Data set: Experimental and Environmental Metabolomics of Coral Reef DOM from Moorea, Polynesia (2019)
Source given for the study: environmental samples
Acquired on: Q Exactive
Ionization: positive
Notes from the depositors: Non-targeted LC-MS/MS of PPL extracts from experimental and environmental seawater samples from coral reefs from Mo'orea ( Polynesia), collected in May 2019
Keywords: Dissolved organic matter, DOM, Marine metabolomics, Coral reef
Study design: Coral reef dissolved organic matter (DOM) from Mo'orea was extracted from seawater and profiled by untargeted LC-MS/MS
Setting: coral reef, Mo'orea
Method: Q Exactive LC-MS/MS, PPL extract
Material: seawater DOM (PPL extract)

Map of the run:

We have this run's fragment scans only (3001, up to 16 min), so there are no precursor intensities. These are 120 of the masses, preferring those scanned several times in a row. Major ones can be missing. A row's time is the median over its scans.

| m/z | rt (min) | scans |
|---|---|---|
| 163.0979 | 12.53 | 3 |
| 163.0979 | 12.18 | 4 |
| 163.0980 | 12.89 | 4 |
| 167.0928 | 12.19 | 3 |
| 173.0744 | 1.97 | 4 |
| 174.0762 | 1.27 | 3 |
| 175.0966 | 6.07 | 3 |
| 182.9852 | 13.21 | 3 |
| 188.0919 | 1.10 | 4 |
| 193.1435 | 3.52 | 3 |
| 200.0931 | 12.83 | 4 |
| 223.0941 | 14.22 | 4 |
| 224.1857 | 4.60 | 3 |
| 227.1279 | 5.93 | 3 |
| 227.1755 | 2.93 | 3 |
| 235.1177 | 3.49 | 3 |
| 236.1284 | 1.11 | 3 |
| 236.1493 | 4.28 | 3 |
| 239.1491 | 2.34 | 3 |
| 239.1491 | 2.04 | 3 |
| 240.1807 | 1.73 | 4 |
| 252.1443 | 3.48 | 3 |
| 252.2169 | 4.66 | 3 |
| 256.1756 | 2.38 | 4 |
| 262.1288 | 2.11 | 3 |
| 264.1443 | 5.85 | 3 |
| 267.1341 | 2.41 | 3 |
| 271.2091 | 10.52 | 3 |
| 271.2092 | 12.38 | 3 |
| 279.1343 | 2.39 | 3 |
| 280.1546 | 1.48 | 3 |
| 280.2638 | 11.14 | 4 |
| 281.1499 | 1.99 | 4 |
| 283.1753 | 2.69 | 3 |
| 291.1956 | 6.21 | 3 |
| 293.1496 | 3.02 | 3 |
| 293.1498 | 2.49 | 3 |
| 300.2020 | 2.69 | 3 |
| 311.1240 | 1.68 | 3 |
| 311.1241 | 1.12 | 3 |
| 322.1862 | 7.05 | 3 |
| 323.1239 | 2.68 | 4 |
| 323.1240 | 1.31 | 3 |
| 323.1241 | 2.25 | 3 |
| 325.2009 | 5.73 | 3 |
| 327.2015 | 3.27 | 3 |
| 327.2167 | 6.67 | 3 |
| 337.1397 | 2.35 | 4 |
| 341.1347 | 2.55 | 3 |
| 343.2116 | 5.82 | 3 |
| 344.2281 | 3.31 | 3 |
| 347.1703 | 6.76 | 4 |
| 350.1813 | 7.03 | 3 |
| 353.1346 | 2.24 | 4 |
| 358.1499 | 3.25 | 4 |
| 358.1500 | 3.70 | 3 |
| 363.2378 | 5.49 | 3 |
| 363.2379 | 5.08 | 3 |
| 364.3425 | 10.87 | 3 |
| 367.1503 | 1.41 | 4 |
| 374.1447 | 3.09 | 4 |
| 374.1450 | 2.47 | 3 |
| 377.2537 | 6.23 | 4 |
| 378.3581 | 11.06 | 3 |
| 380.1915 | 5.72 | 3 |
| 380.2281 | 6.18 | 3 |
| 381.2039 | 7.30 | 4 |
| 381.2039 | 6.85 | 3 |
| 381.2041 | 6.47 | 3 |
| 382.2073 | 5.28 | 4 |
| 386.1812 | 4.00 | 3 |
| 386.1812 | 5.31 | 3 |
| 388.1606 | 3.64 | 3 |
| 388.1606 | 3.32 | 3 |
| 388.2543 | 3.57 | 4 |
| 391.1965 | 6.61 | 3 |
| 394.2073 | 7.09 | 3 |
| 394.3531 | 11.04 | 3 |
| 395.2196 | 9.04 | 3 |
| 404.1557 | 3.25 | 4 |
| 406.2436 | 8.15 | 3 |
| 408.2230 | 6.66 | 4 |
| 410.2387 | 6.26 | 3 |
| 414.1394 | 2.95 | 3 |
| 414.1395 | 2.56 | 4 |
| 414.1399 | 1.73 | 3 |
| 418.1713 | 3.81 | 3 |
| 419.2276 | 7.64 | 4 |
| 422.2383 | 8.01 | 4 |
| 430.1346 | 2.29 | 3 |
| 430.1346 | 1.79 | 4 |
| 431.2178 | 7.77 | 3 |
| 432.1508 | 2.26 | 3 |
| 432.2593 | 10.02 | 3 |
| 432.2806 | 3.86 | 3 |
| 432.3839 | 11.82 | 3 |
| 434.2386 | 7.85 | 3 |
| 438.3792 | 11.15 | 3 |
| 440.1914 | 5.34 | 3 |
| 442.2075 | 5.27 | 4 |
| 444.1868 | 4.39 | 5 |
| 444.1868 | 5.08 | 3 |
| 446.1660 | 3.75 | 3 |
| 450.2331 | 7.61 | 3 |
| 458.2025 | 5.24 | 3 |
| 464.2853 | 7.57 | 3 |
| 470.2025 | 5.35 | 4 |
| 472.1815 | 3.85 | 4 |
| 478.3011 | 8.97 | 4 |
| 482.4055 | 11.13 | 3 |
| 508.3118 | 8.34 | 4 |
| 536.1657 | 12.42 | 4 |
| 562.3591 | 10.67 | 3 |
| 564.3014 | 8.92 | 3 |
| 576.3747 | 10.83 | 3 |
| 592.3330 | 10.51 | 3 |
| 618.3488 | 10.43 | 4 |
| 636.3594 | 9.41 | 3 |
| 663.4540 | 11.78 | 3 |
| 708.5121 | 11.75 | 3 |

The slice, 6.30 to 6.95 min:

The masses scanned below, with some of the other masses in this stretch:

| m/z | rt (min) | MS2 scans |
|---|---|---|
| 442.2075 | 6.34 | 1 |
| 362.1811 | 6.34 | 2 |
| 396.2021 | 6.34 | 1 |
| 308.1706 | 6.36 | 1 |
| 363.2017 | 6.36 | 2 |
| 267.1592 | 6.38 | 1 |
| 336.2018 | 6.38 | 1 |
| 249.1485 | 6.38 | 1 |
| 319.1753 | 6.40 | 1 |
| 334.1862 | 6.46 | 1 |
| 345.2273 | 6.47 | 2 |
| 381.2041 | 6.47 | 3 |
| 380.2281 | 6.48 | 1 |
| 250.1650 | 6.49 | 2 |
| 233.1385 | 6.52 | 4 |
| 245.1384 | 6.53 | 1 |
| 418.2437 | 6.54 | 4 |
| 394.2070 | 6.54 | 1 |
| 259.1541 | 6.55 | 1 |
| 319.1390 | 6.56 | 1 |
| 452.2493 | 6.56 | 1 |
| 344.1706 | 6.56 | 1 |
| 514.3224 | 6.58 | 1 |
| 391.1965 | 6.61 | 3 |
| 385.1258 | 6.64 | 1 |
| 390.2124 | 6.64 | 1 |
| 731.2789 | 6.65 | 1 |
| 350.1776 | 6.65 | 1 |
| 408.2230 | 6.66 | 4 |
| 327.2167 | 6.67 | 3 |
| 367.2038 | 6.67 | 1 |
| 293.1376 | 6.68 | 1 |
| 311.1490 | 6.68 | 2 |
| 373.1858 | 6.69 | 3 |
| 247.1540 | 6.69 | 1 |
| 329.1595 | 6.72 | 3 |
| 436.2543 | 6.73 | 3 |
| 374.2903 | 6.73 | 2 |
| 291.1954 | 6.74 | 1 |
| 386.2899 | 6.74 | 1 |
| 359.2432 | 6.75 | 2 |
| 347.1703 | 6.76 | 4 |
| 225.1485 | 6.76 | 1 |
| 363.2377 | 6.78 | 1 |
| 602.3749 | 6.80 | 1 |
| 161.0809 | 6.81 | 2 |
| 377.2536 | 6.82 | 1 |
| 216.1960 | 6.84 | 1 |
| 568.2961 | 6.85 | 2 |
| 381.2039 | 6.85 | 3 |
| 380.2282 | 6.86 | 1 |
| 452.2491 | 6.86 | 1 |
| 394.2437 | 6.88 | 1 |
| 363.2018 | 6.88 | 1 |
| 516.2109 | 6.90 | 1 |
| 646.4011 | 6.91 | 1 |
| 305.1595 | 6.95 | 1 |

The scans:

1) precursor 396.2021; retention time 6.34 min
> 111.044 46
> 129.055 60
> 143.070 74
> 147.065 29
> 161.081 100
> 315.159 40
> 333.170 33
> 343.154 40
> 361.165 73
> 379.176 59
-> Likely formula C20H26O7 ([M+NH4]+, ion C20H30NO7+). (p = 0.99).
Annotated peaks:
- 111.044: C6H7O2+
- 143.070: C7H11O3+
- 161.081: C7H13O4+
- 315.159: C19H23O4+
- 333.170: C19H25O5+
- 343.154: C20H23O5+
- 361.165: C20H25O6+
- 379.176: C20H27O7+

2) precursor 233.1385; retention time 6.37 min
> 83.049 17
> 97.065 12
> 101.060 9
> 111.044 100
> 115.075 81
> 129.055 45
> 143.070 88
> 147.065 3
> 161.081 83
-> Likely formula C11H20O5 ([M+H]+, ion C11H21O5+). (p = 1.00).
Annotated peaks:
- 83.049: C5H7O+
- 97.065: C6H9O+
- 101.060: C5H9O2+
- 111.044: C6H7O2+
- 115.075: C6H11O2+
- 143.070: C7H11O3+
- 161.081: C7H13O4+
Possible structures for C11H20O5 [M+H]+ (probability):
- 6-O-(4-hydroxybutyl) 1-O-methyl hexanedioate, COC(=O)CCCCC(=O)OCCCCO (0.15)
- 7-(4-hydroxybutoxy)-7-oxoheptanoic acid, O=C(O)CCCCCC(=O)OCCCCO (0.15)
- neopentyl glycol adipate, CC(C)(CO)COC(=O)CCCCC(=O)O (0.03)
- something else (0.67)

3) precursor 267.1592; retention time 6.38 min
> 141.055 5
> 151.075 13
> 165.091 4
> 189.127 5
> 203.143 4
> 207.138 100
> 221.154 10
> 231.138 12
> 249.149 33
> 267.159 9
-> Composition C15H23O4+; not identified further. (p = 1.00).
Annotated peaks:
- 141.055: C7H9O3+
- 151.075: C9H11O2+
- 165.091: C10H13O2+
- 189.127: C13H17O+
- 207.138: C13H19O2+
- 221.154: C14H21O2+
- 231.138: C15H19O2+
- 249.149: C15H21O3+
- 267.159: C15H23O4+ (precursor)

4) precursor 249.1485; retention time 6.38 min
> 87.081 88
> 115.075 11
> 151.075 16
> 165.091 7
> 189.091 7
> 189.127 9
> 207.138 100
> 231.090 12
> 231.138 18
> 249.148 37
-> Composition C15H21O3+; not identified further. (p = 1.00).
Annotated peaks:
- 87.081: C5H11O+
- 115.075: C6H11O2+
- 151.075: C9H11O2+
- 165.091: C10H13O2+
- 189.091: C12H13O2+
- 189.127: C13H17O+
- 207.138: C13H19O2+
- 231.138: C15H19O2+
- 249.148: C15H21O3+ (precursor)

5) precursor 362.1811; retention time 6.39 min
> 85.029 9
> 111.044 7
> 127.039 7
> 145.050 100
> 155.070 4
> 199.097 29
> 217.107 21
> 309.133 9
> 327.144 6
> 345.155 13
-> Likely formula C16H24O8 ([M+NH4]+, ion C16H28NO8+). (p = 0.99).
Annotated peaks:
- 85.029: C4H5O2+
- 111.044: C6H7O2+
- 127.039: C6H7O3+
- 145.050: C6H9O4+
- 199.097: C10H15O4+
- 217.107: C10H17O5+
- 309.133: C16H21O6+
- 327.144: C16H23O7+
- 345.155: C16H25O8+

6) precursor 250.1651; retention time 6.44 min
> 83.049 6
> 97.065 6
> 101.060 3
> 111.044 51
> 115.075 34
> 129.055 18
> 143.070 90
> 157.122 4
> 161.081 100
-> Likely formula C11H20O5 ([M+NH4]+, ion C11H24NO5+). (p = 0.99).
Annotated peaks:
- 83.049: C5H7O+
- 97.065: C6H9O+
- 111.044: C6H7O2+
- 115.075: C6H11O2+
- 157.122: C9H17O2+
- 161.081: C7H13O4+
Possible structures for C11H20O5 [M+NH4]+ (probability):
- 7-(4-hydroxybutoxy)-7-oxoheptanoic acid, O=C(O)CCCCCC(=O)OCCCCO (0.11)
- 6-O-(4-hydroxybutyl) 1-O-methyl hexanedioate, COC(=O)CCCCC(=O)OCCCCO (0.08)
- something else (0.81)

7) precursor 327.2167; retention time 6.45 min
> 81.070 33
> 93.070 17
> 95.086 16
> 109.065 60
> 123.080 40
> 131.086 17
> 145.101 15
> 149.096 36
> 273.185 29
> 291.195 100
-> Likely formula C18H30O5 ([M+H]+, ion C18H31O5+). (p = 0.85).
Annotated peaks:
- 81.070: C6H9+
- 93.070: C7H9+
- 95.086: C7H11+
- 109.065: C7H9O+
- 123.080: C8H11O+
- 131.086: C10H11+
- 145.101: C11H13+
- 149.096: C10H13O+
- 273.185: C18H25O2+
- 291.195: C18H27O3+

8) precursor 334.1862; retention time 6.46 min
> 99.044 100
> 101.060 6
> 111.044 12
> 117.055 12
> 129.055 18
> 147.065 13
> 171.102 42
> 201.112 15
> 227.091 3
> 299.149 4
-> Composition C15H28NO7+; not identified further. (p = 1.00).
Annotated peaks:
- 99.044: C5H7O2+
- 101.060: C5H9O2+
- 111.044: C6H7O2+
- 117.055: C5H9O3+
- 171.102: C9H15O3+
- 201.112: C10H17O4+
- 299.149: C15H23O6+

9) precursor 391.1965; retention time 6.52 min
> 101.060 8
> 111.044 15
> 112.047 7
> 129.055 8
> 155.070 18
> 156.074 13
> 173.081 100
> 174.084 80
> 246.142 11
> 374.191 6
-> Likely formula C18H30O9 ([M+H]+, ion C18H31O9+). (p = 0.91).
Annotated peaks:
- 101.060: C5H9O2+
- 111.044: C6H7O2+
- 155.070: C8H11O3+
- 173.081: C8H13O4+

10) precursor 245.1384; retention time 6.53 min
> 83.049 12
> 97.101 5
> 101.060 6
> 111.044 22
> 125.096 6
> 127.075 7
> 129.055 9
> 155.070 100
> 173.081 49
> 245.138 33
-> Composition C12H21O5+; not identified further. (p = 0.96).
Annotated peaks:
- 83.049: C5H7O+
- 97.101: C7H13+
- 101.060: C5H9O2+
- 111.044: C6H7O2+
- 125.096: C8H13O+
- 127.075: C7H11O2+
- 155.070: C8H11O3+
- 173.081: C8H13O4+
- 245.138: C12H21O5+ (precursor)

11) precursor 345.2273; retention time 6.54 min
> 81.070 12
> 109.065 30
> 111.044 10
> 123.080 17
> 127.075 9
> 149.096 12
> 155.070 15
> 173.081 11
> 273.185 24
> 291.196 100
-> Likely formula C18H32O6 ([M+H]+, ion C18H33O6+). (p = 0.97).
Annotated peaks:
- 81.070: C6H9+
- 109.065: C7H9O+
- 111.044: C6H7O2+
- 123.080: C8H11O+
- 127.075: C7H11O2+
- 149.096: C10H13O+
- 155.070: C8H11O3+
- 173.081: C8H13O4+
- 273.185: C18H25O2+
- 291.196: C18H27O3+
Possible structures for C18H32O6 [M+H]+ (probability):
- delta14-9-PhytoF, CCC(O)C=CC(O)C1CC(O)C(CCCCCCCC(=O)O)O1 (0.08)
- FA 18:2+4O, CCC(O)C1CC(O)C(C=CC(O)CCCCCCCC(=O)O)O1 (0.05)
- delta14-10-PhytoF, CCC(O)C=CC1OC(C(O)CCCCCCCC(=O)O)CC1O (0.04)
- something else (0.83)

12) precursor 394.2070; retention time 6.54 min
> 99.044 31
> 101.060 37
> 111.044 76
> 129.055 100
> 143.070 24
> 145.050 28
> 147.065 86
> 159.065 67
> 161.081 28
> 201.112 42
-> Likely formula C17H28O9 ([M+NH4]+, ion C17H32NO9+). (p = 0.85).
Annotated peaks:
- 99.044: C5H7O2+
- 101.060: C5H9O2+
- 111.044: C6H7O2+
- 143.070: C7H11O3+
- 145.050: C6H9O4+
- 159.065: C7H11O4+
- 161.081: C7H13O4+
- 201.112: C10H17O4+

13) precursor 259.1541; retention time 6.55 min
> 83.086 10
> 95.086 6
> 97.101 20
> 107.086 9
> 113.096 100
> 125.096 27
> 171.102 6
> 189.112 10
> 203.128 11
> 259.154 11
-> Composition C13H23O5+; not identified further. (p = 0.91).
Annotated peaks:
- 83.086: C6H11+
- 95.086: C7H11+
- 97.101: C7H13+
- 107.086: C8H11+
- 113.096: C7H13O+
- 125.096: C8H13O+
- 171.102: C9H15O3+
- 189.112: C9H17O4+
- 203.128: C10H19O4+
- 259.154: C13H23O5+ (precursor)

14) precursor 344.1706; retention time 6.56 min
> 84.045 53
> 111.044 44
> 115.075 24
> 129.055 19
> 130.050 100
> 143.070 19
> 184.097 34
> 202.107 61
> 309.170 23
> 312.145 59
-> Composition C16H26NO7+; not identified further. (p = 0.99).
Annotated peaks:
- 84.045: C4H6NO+
- 111.044: C6H7O2+
- 115.075: C6H11O2+
- 130.050: C5H8NO3+
- 143.070: C7H11O3+
- 184.097: C9H14NO3+
- 202.107: C9H16NO4+
- 312.145: C15H22NO6+

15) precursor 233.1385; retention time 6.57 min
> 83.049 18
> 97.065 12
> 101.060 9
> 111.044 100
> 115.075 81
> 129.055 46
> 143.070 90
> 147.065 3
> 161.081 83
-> Likely formula C11H20O5 ([M+H]+, ion C11H21O5+). (p = 1.00).
Annotated peaks:
- 83.049: C5H7O+
- 97.065: C6H9O+
- 101.060: C5H9O2+
- 111.044: C6H7O2+
- 115.075: C6H11O2+
- 143.070: C7H11O3+
- 161.081: C7H13O4+
Possible structures for C11H20O5 [M+H]+ (probability):
- 6-O-(4-hydroxybutyl) 1-O-methyl hexanedioate, COC(=O)CCCCC(=O)OCCCCO (0.15)
- 7-(4-hydroxybutoxy)-7-oxoheptanoic acid, O=C(O)CCCCCC(=O)OCCCCO (0.15)
- neopentyl glycol adipate, CC(C)(CO)COC(=O)CCCCC(=O)O (0.03)
- something else (0.67)

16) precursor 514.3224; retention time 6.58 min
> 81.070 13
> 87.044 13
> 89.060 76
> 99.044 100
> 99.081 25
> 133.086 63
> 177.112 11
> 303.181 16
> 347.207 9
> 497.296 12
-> Likely formula C23H44O11 ([M+NH4]+, ion C23H48NO11+). (p = 0.96).
Annotated peaks:
- 81.070: C6H9+
- 87.044: C4H7O2+
- 89.060: C4H9O2+
- 99.044: C5H7O2+
- 99.081: C6H11O+
- 133.086: C6H13O3+
- 177.112: C8H17O4+
- 497.296: C23H45O11+

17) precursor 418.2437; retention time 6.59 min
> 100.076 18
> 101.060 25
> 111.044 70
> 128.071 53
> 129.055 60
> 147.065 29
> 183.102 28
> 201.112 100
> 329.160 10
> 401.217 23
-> Composition C20H36NO8+; not identified further. (p = 1.00).
Annotated peaks:
- 101.060: C5H9O2+
- 111.044: C6H7O2+
- 183.102: C10H15O3+
- 201.112: C10H17O4+
- 329.160: C16H25O7+
- 401.217: C20H33O8+

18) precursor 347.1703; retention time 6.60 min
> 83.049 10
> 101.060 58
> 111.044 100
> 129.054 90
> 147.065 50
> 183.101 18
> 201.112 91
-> Likely formula C16H26O8 ([M+H]+, ion C16H27O8+). (p = 0.92).
Annotated peaks:
- 83.049: C5H7O+
- 101.060: C5H9O2+
- 111.044: C6H7O2+
- 183.101: C10H15O3+
- 201.112: C10H17O4+
Possible structures for C16H26O8 [M+H]+ (probability):
- 6-[4-(5-carboxypentanoyloxy)butoxy]-6-oxohexanoic acid, O=C(O)CCCCC(=O)OCCCCOC(=O)CCCCC(=O)O (0.42)
- 6-[3-(5-carboxypentanoyloxy)butoxy]-6-oxohexanoic acid, CC(CCOC(=O)CCCCC(=O)O)OC(=O)CCCCC(=O)O (0.15)
- CC(COC(=O)CCCCC(=O)O)COC(=O)CCCCC(=O)O (0.05)
- something else (0.38)

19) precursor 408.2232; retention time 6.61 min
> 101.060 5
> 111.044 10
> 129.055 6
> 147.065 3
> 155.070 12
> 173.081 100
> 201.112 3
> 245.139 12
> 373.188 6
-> Elutes with scan 9, and the two masses fit one molecule, C18H30O9, as [M+H]+ there and [M+NH4]+ here. The ion is then C18H34NO9+.
Annotated peaks:
- 101.060: C5H9O2+
- 111.044: C6H7O2+
- 155.070: C8H11O3+
- 173.081: C8H13O4+
- 245.139: C12H21O5+
Possible structures for C18H30O9 [M+NH4]+ (probability):
- O=C(O)CCCCC(=O)OCCCCOC(=O)CCCCC(=O)OCCO (in silico) (0.13)
- something else (0.87)

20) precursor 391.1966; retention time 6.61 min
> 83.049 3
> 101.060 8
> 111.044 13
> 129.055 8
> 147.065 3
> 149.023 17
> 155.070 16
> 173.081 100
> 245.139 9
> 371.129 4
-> Composition C18H31O9+; not identified further. (p = 1.00).
Annotated peaks:
- 101.060: C5H9O2+
- 111.044: C6H7O2+
- 149.023: C8H5O3+
- 155.070: C8H11O3+
- 173.081: C8H13O4+
- 245.139: C12H21O5+

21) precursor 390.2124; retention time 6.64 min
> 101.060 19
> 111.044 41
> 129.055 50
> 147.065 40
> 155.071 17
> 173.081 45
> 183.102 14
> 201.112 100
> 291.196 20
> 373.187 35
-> Likely formula C18H28O8 ([M+NH4]+, ion C18H32NO8+). (p = 0.92).
Annotated peaks:
- 101.060: C5H9O2+
- 111.044: C6H7O2+
- 155.071: C8H11O3+
- 173.081: C8H13O4+
- 183.102: C10H15O3+
- 201.112: C10H17O4+
- 373.187: C18H29O8+

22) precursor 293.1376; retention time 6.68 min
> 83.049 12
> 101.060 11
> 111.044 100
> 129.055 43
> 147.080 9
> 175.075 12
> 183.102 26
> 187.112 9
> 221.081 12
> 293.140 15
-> Formula candidates: C16H21O5+, score 0.88. Top candidate: [M+H]+ of C16H20O5. Assuming C16H21O5+: fragments: 221.081 C12H13O4+, 187.112 C13H15O+, 183.102 C10H15O3+, 175.075 C11H11O2+, 111.044 C6H7O2+, 101.060 C5H9O2+, 83.049 C5H7O+.

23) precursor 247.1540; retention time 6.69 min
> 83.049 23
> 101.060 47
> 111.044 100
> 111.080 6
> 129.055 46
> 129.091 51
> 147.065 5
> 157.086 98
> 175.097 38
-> Likely formula C12H22O5 ([M+H]+, ion C12H23O5+). (p = 0.99). Class: Fatty Acyls.
Annotated peaks:
- 83.049: C5H7O+
- 101.060: C5H9O2+
- 111.044: C6H7O2+
- 111.080: C7H11O+
- 129.091: C7H13O2+
- 157.086: C8H13O3+
- 175.097: C8H15O4+

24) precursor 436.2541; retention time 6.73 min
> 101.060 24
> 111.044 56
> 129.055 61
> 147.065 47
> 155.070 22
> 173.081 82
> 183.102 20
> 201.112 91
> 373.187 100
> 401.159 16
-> Likely formula C20H34O9 ([M+NH4]+, ion C20H38NO9+). (p = 0.96).
Annotated peaks:
- 101.060: C5H9O2+
- 111.044: C6H7O2+
- 155.070: C8H11O3+
- 173.081: C8H13O4+
- 183.102: C10H15O3+
- 201.112: C10H17O4+
- 373.187: C18H29O8+

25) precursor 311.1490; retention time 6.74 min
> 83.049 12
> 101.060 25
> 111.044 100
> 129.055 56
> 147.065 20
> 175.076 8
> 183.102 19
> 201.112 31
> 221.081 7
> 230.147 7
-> Appears at about the same time as scan 18, and the two masses fit one molecule, C16H26O8, as [M+H]+ there and [M+H-2H2O]+ here. So this ion is probably C16H23O6+.
Annotated peaks:
- 83.049: C5H7O+
- 101.060: C5H9O2+
- 111.044: C6H7O2+
- 175.076: C11H11O2+
- 183.102: C10H15O3+
- 201.112: C10H17O4+
- 221.081: C12H13O4+

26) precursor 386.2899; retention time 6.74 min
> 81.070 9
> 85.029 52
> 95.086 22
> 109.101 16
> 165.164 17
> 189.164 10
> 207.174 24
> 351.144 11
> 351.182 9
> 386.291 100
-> Lipid: CAR 14:1;O (C21H39NO5, [M+H]+).
Annotated peaks:
- 81.070: C6H9+
- 85.029: C4H5O2+
- 95.086: C7H11+
- 109.101: C8H13+
- 165.164: C12H21+
- 189.164: C14H21+
- 207.174: C14H23O+
- 386.291: C21H40NO5+ (precursor)

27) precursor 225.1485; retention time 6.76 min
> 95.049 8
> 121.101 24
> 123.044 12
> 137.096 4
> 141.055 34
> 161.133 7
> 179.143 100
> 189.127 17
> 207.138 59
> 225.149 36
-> Likely formula C13H20O3 ([M+H]+, ion C13H21O3+). (p = 0.80).
Annotated peaks:
- 95.049: C6H7O+
- 121.101: C9H13+
- 123.044: C7H7O2+
- 141.055: C7H9O3+
- 161.133: C12H17+
- 179.143: C12H19O+
- 189.127: C13H17O+
- 207.138: C13H19O2+
- 225.149: C13H21O3+ (precursor)

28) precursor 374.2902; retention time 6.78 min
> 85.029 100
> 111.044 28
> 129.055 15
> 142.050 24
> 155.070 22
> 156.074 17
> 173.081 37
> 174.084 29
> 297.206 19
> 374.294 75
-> Level 3: CAR 13:0;O | C20H39NO5 | [M+H]+.
Annotated peaks:
- 85.029: C4H5O2+
- 111.044: C6H7O2+
- 142.050: C6H8NO3+
- 155.070: C8H11O3+
- 173.081: C8H13O4+
- 297.206: C17H29O4+
- 374.294: C20H40NO5+ (precursor)

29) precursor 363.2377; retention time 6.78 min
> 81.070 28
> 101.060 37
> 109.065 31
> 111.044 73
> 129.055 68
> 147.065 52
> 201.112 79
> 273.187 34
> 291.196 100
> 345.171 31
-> Likely formula C18H34O7 ([M+H]+, ion C18H35O7+). This scan alone may not settle the call. (p = 0.77).
Annotated peaks:
- 81.070: C6H9+
- 101.060: C5H9O2+
- 109.065: C7H9O+
- 111.044: C6H7O2+
- 201.112: C10H17O4+
- 291.196: C18H27O3+

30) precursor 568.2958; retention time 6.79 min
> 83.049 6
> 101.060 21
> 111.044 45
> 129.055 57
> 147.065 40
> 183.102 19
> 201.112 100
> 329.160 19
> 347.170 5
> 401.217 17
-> Likely formula C25H42O13 ([M+NH4]+, ion C25H46NO13+). (p = 0.97).
Annotated peaks:
- 83.049: C5H7O+
- 101.060: C5H9O2+
- 111.044: C6H7O2+
- 183.102: C10H15O3+
- 201.112: C10H17O4+
- 329.160: C16H25O7+
- 347.170: C16H27O8+
- 401.217: C20H33O8+

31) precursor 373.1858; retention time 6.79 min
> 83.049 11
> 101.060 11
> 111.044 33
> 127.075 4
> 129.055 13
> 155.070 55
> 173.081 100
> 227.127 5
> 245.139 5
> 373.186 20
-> Composition C18H29O8+; not identified further. (p = 0.92).
Annotated peaks:
- 83.049: C5H7O+
- 101.060: C5H9O2+
- 111.044: C6H7O2+
- 127.075: C7H11O2+
- 155.070: C8H11O3+
- 173.081: C8H13O4+
- 227.127: C12H19O4+
- 245.139: C12H21O5+
- 373.186: C18H29O8+ (precursor)

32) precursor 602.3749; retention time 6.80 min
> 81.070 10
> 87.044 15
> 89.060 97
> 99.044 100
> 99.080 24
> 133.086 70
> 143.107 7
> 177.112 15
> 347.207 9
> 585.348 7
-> Likely formula C27H52O13 ([M+NH4]+, ion C27H56NO13+). (p = 1.00).
Annotated peaks:
- 81.070: C6H9+
- 87.044: C4H7O2+
- 89.060: C4H9O2+
- 99.044: C5H7O2+
- 99.080: C6H11O+
- 133.086: C6H13O3+
- 143.107: C8H15O2+
- 177.112: C8H17O4+
- 585.348: C27H53O13+

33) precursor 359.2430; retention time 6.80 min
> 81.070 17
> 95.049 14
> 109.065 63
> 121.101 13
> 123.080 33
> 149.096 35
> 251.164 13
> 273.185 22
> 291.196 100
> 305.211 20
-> Likely formula C19H34O6 ([M+H]+, ion C19H35O6+). (p = 0.97). Class: Fatty Acyls.
Annotated peaks:
- 81.070: C6H9+
- 95.049: C6H7O+
- 109.065: C7H9O+
- 121.101: C9H13+
- 123.080: C8H11O+
- 149.096: C10H13O+
- 273.185: C18H25O2+
- 291.196: C18H27O3+
- 305.211: C19H29O3+

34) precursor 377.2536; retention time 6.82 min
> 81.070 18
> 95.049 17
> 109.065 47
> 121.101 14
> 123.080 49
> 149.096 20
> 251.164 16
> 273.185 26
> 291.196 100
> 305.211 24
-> Likely formula C19H36O7 ([M+H]+, ion C19H37O7+). (p = 0.99).
Annotated peaks:
- 81.070: C6H9+
- 95.049: C6H7O+
- 109.065: C7H9O+
- 121.101: C9H13+
- 123.080: C8H11O+
- 149.096: C10H13O+
- 273.185: C18H25O2+
- 291.196: C18H27O3+
- 305.211: C19H29O3+

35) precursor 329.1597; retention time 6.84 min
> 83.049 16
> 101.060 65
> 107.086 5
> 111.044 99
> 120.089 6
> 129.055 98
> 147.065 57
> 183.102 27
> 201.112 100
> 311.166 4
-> Composition C16H25O7+; not identified further. (p = 0.99).
Annotated peaks:
- 83.049: C5H7O+
- 101.060: C5H9O2+
- 107.086: C8H11+
- 111.044: C6H7O2+
- 183.102: C10H15O3+
- 201.112: C10H17O4+
Possible structures for C16H26O8 [M+H-H2O]+ (probability):
- 6-[4-(5-carboxypentanoyloxy)butoxy]-6-oxohexanoic acid, O=C(O)CCCCC(=O)OCCCCOC(=O)CCCCC(=O)O (0.16)
- 6-[3-(5-carboxypentanoyloxy)butoxy]-6-oxohexanoic acid, CC(CCOC(=O)CCCCC(=O)O)OC(=O)CCCCC(=O)O (0.12)
- CC(COC(=O)CCCCC(=O)O)COC(=O)CCCCC(=O)O (0.12)
- something else (0.60)

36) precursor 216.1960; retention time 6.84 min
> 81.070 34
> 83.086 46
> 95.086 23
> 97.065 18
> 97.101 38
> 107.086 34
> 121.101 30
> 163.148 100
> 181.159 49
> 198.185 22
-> Composition C12H26NO2+; not identified further. (p = 1.00).
Annotated peaks:
- 81.070: C6H9+
- 83.086: C6H11+
- 95.086: C7H11+
- 97.065: C6H9O+
- 97.101: C7H13+
- 107.086: C8H11+
- 121.101: C9H13+
- 163.148: C12H19+
- 181.159: C12H21O+
- 198.185: C12H24NO+

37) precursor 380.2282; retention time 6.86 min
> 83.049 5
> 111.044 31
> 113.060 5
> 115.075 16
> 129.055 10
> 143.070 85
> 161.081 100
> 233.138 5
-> Likely formula C17H30O8 ([M+NH4]+, ion C17H34NO8+). (p = 1.00).
Annotated peaks:
- 83.049: C5H7O+
- 111.044: C6H7O2+
- 113.060: C6H9O2+
- 115.075: C6H11O2+
- 143.070: C7H11O3+
- 161.081: C7H13O4+
- 233.138: C11H21O5+

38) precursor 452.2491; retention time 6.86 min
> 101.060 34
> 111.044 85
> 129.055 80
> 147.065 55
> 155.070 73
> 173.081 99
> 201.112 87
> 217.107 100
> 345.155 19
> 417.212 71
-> Likely formula C20H34O10 ([M+NH4]+, ion C20H38NO10+). (p = 0.99). Class: Carboxylic acids and derivatives.
Annotated peaks:
- 101.060: C5H9O2+
- 111.044: C6H7O2+
- 155.070: C8H11O3+
- 173.081: C8H13O4+
- 201.112: C10H17O4+
- 217.107: C10H17O5+
- 417.212: C20H33O9+

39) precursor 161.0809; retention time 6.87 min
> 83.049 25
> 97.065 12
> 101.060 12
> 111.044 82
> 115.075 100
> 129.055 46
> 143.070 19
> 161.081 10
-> Composition C7H13O4+; not identified further. May be an in-source fragment. (p = 1.00).
Annotated peaks:
- 83.049: C5H7O+
- 97.065: C6H9O+
- 101.060: C5H9O2+
- 111.044: C6H7O2+
- 115.075: C6H11O2+
- 143.070: C7H11O3+
- 161.081: C7H13O4+ (precursor)

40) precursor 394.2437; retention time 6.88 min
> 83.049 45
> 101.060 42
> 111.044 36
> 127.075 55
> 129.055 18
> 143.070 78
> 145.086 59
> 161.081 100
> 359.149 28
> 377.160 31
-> Likely formula C18H32O8 ([M+NH4]+, ion C18H36NO8+). (p = 0.99).
Annotated peaks:
- 83.049: C5H7O+
- 101.060: C5H9O2+
- 111.044: C6H7O2+
- 127.075: C7H11O2+
- 143.070: C7H11O3+
- 145.086: C7H13O3+
- 161.081: C7H13O4+

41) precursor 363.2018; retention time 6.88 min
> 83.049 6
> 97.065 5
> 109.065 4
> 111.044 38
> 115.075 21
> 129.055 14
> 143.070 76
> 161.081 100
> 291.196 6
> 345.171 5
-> Comes out with scan 37, and together they fit one molecule, C17H30O8, as [M+NH4]+ there and [M+H]+ here. So this ion is probably C17H31O8+.
Annotated peaks:
- 83.049: C5H7O+
- 97.065: C6H9O+
- 111.044: C6H7O2+
- 115.075: C6H11O2+
- 143.070: C7H11O3+
- 161.081: C7H13O4+

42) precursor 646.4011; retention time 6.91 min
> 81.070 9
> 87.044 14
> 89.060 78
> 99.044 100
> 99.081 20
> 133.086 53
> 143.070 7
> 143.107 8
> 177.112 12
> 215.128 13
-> Likely formula C29H56O14 ([M+NH4]+, ion C29H60NO14+). (p = 0.98).
Annotated peaks:
- 81.070: C6H9+
- 87.044: C4H7O2+
- 89.060: C4H9O2+
- 99.044: C5H7O2+
- 99.081: C6H11O+
- 133.086: C6H13O3+
- 143.070: C7H11O3+
- 143.107: C8H15O2+
- 177.112: C8H17O4+
- 215.128: C11H19O4+
Possible structures for C29H56O14 [M+NH4]+ (probability):
- C#CCOCCOCCOCCOCCOCCOCCOCCOCCOCCOCCOCCOCCOCCO (0.21)
- something else (0.79)

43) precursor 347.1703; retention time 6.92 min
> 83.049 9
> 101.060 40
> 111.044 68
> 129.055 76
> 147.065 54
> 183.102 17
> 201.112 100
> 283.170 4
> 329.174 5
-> Likely formula C16H26O8 ([M+H]+, ion C16H27O8+). (p = 0.91).
Annotated peaks:
- 83.049: C5H7O+
- 101.060: C5H9O2+
- 111.044: C6H7O2+
- 183.102: C10H15O3+
- 201.112: C10H17O4+
Possible structures for C16H26O8 [M+H]+ (probability):
- 6-[4-(5-carboxypentanoyloxy)butoxy]-6-oxohexanoic acid, O=C(O)CCCCC(=O)OCCCCOC(=O)CCCCC(=O)O (0.42)
- 6-[3-(5-carboxypentanoyloxy)butoxy]-6-oxohexanoic acid, CC(CCOC(=O)CCCCC(=O)O)OC(=O)CCCCC(=O)O (0.15)
- CC(COC(=O)CCCCC(=O)O)COC(=O)CCCCC(=O)O (0.05)
- something else (0.38)

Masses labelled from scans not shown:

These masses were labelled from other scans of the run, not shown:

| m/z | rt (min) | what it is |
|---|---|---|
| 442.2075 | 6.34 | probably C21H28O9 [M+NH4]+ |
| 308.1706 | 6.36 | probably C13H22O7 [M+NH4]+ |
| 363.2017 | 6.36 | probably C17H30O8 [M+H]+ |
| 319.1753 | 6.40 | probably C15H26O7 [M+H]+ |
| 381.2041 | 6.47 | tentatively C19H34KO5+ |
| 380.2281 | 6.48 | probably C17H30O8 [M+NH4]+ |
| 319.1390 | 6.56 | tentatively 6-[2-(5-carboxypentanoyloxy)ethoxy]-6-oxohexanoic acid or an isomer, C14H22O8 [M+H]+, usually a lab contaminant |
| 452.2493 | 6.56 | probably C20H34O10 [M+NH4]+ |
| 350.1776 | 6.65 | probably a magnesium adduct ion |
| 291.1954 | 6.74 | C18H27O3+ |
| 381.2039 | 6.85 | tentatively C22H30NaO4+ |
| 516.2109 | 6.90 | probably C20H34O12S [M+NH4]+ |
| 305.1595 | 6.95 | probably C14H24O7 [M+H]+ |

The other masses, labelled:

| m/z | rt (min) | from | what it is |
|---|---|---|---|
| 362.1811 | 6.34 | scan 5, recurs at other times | probably C16H24O8 [M+NH4]+ (perhaps background, or a peak's tail) |
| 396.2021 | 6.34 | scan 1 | probably C20H26O7 [M+NH4]+ |
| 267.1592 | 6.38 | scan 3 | C15H23O4+ |
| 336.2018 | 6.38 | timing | probably [M+NH4]+ of the molecule that gives 319.1753 (C15H26O7) |
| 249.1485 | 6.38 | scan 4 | C15H21O3+ |
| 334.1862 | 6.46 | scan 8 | C15H28NO7+ |
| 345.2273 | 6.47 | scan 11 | probably C18H32O6 [M+H]+ |
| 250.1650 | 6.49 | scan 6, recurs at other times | probably C11H20O5 [M+NH4]+ (perhaps background, or a peak's tail) |
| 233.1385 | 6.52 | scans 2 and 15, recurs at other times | probably C11H20O5 [M+H]+ (perhaps background, or a peak's tail) |
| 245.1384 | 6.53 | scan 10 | C12H21O5+ |
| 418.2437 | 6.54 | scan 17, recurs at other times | C20H36NO8+ (perhaps background, or a peak's tail) |
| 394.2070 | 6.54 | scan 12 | probably C17H28O9 [M+NH4]+ |
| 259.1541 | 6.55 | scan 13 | C13H23O5+ |
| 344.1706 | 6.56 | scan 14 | C16H26NO7+ |
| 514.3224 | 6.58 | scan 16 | probably C23H44O11 [M+NH4]+ |
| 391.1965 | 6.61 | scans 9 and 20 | probably C18H30O9 [M+H]+ |
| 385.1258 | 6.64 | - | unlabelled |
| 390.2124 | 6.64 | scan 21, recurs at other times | probably C18H28O8 [M+NH4]+ (perhaps background, or a peak's tail) |
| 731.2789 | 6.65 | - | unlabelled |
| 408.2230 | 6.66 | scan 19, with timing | probably [M+NH4]+ of the molecule that gives 391.1965 (C18H30O9) |
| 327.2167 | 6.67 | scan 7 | probably C18H30O5 [M+H]+ |
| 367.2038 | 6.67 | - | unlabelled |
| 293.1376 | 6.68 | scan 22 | unlabelled |
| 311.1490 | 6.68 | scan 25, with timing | probably [M+H-2H2O]+ of the molecule that gives 347.1703 (C16H26O8) |
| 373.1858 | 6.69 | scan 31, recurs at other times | C18H29O8+ (perhaps background, or a peak's tail) |
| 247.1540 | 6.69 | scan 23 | probably C12H22O5 [M+H]+ |
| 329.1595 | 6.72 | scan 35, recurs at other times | C16H25O7+ (perhaps background, or a peak's tail) |
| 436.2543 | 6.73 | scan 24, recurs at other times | probably C20H34O9 [M+NH4]+ (perhaps background, or a peak's tail) |
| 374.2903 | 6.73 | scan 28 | CAR 13:0;O, C20H39NO5 [M+H]+ |
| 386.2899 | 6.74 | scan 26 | CAR 14:1;O, C21H39NO5 [M+H]+ |
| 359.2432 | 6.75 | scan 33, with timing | probably [M+H-H2O]+ of the molecule that gives 377.2536 (C19H36O7) |
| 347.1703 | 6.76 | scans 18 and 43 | probably C16H26O8 [M+H]+ |
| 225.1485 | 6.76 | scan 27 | probably C13H20O3 [M+H]+ |
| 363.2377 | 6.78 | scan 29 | probably C18H34O7 [M+H]+ |
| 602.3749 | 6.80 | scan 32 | probably C27H52O13 [M+NH4]+ |
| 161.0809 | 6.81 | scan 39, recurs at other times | C7H13O4+ (perhaps background, or a peak's tail) |
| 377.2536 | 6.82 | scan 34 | probably C19H36O7 [M+H]+ |
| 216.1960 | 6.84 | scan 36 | C12H26NO2+ |
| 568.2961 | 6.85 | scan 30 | probably C25H42O13 [M+NH4]+ |
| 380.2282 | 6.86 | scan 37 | probably C17H30O8 [M+NH4]+ |
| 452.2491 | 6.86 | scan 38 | probably C20H34O10 [M+NH4]+ |
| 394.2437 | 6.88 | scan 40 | probably C18H32O8 [M+NH4]+ |
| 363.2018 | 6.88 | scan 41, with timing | probably [M+H]+ of the molecule that gives 380.2282 (C17H30O8) |
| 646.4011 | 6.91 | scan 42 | probably C29H56O14 [M+NH4]+ |

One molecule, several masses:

- At 6.40 min, 2 masses probably come from one molecule, C15H26O7: 319.1753 [M+H]+ and 336.2018 [M+NH4]+.
- At 6.61 min, 2 masses probably come from one molecule, C18H30O9: 391.1965 [M+H]+ and 408.2230 [M+NH4]+.
- At 6.76 min, 2 masses probably come from one molecule, C16H26O8: 347.1703 [M+H]+ and 311.1490 [M+H-2H2O]+.
- At 6.82 min, 2 masses probably come from one molecule, C19H36O7: 377.2536 [M+H]+ and 359.2432 [M+H-H2O]+.
- At 6.86 min, 2 masses probably come from one molecule, C17H30O8: 380.2282 [M+NH4]+ and 363.2018 [M+H]+.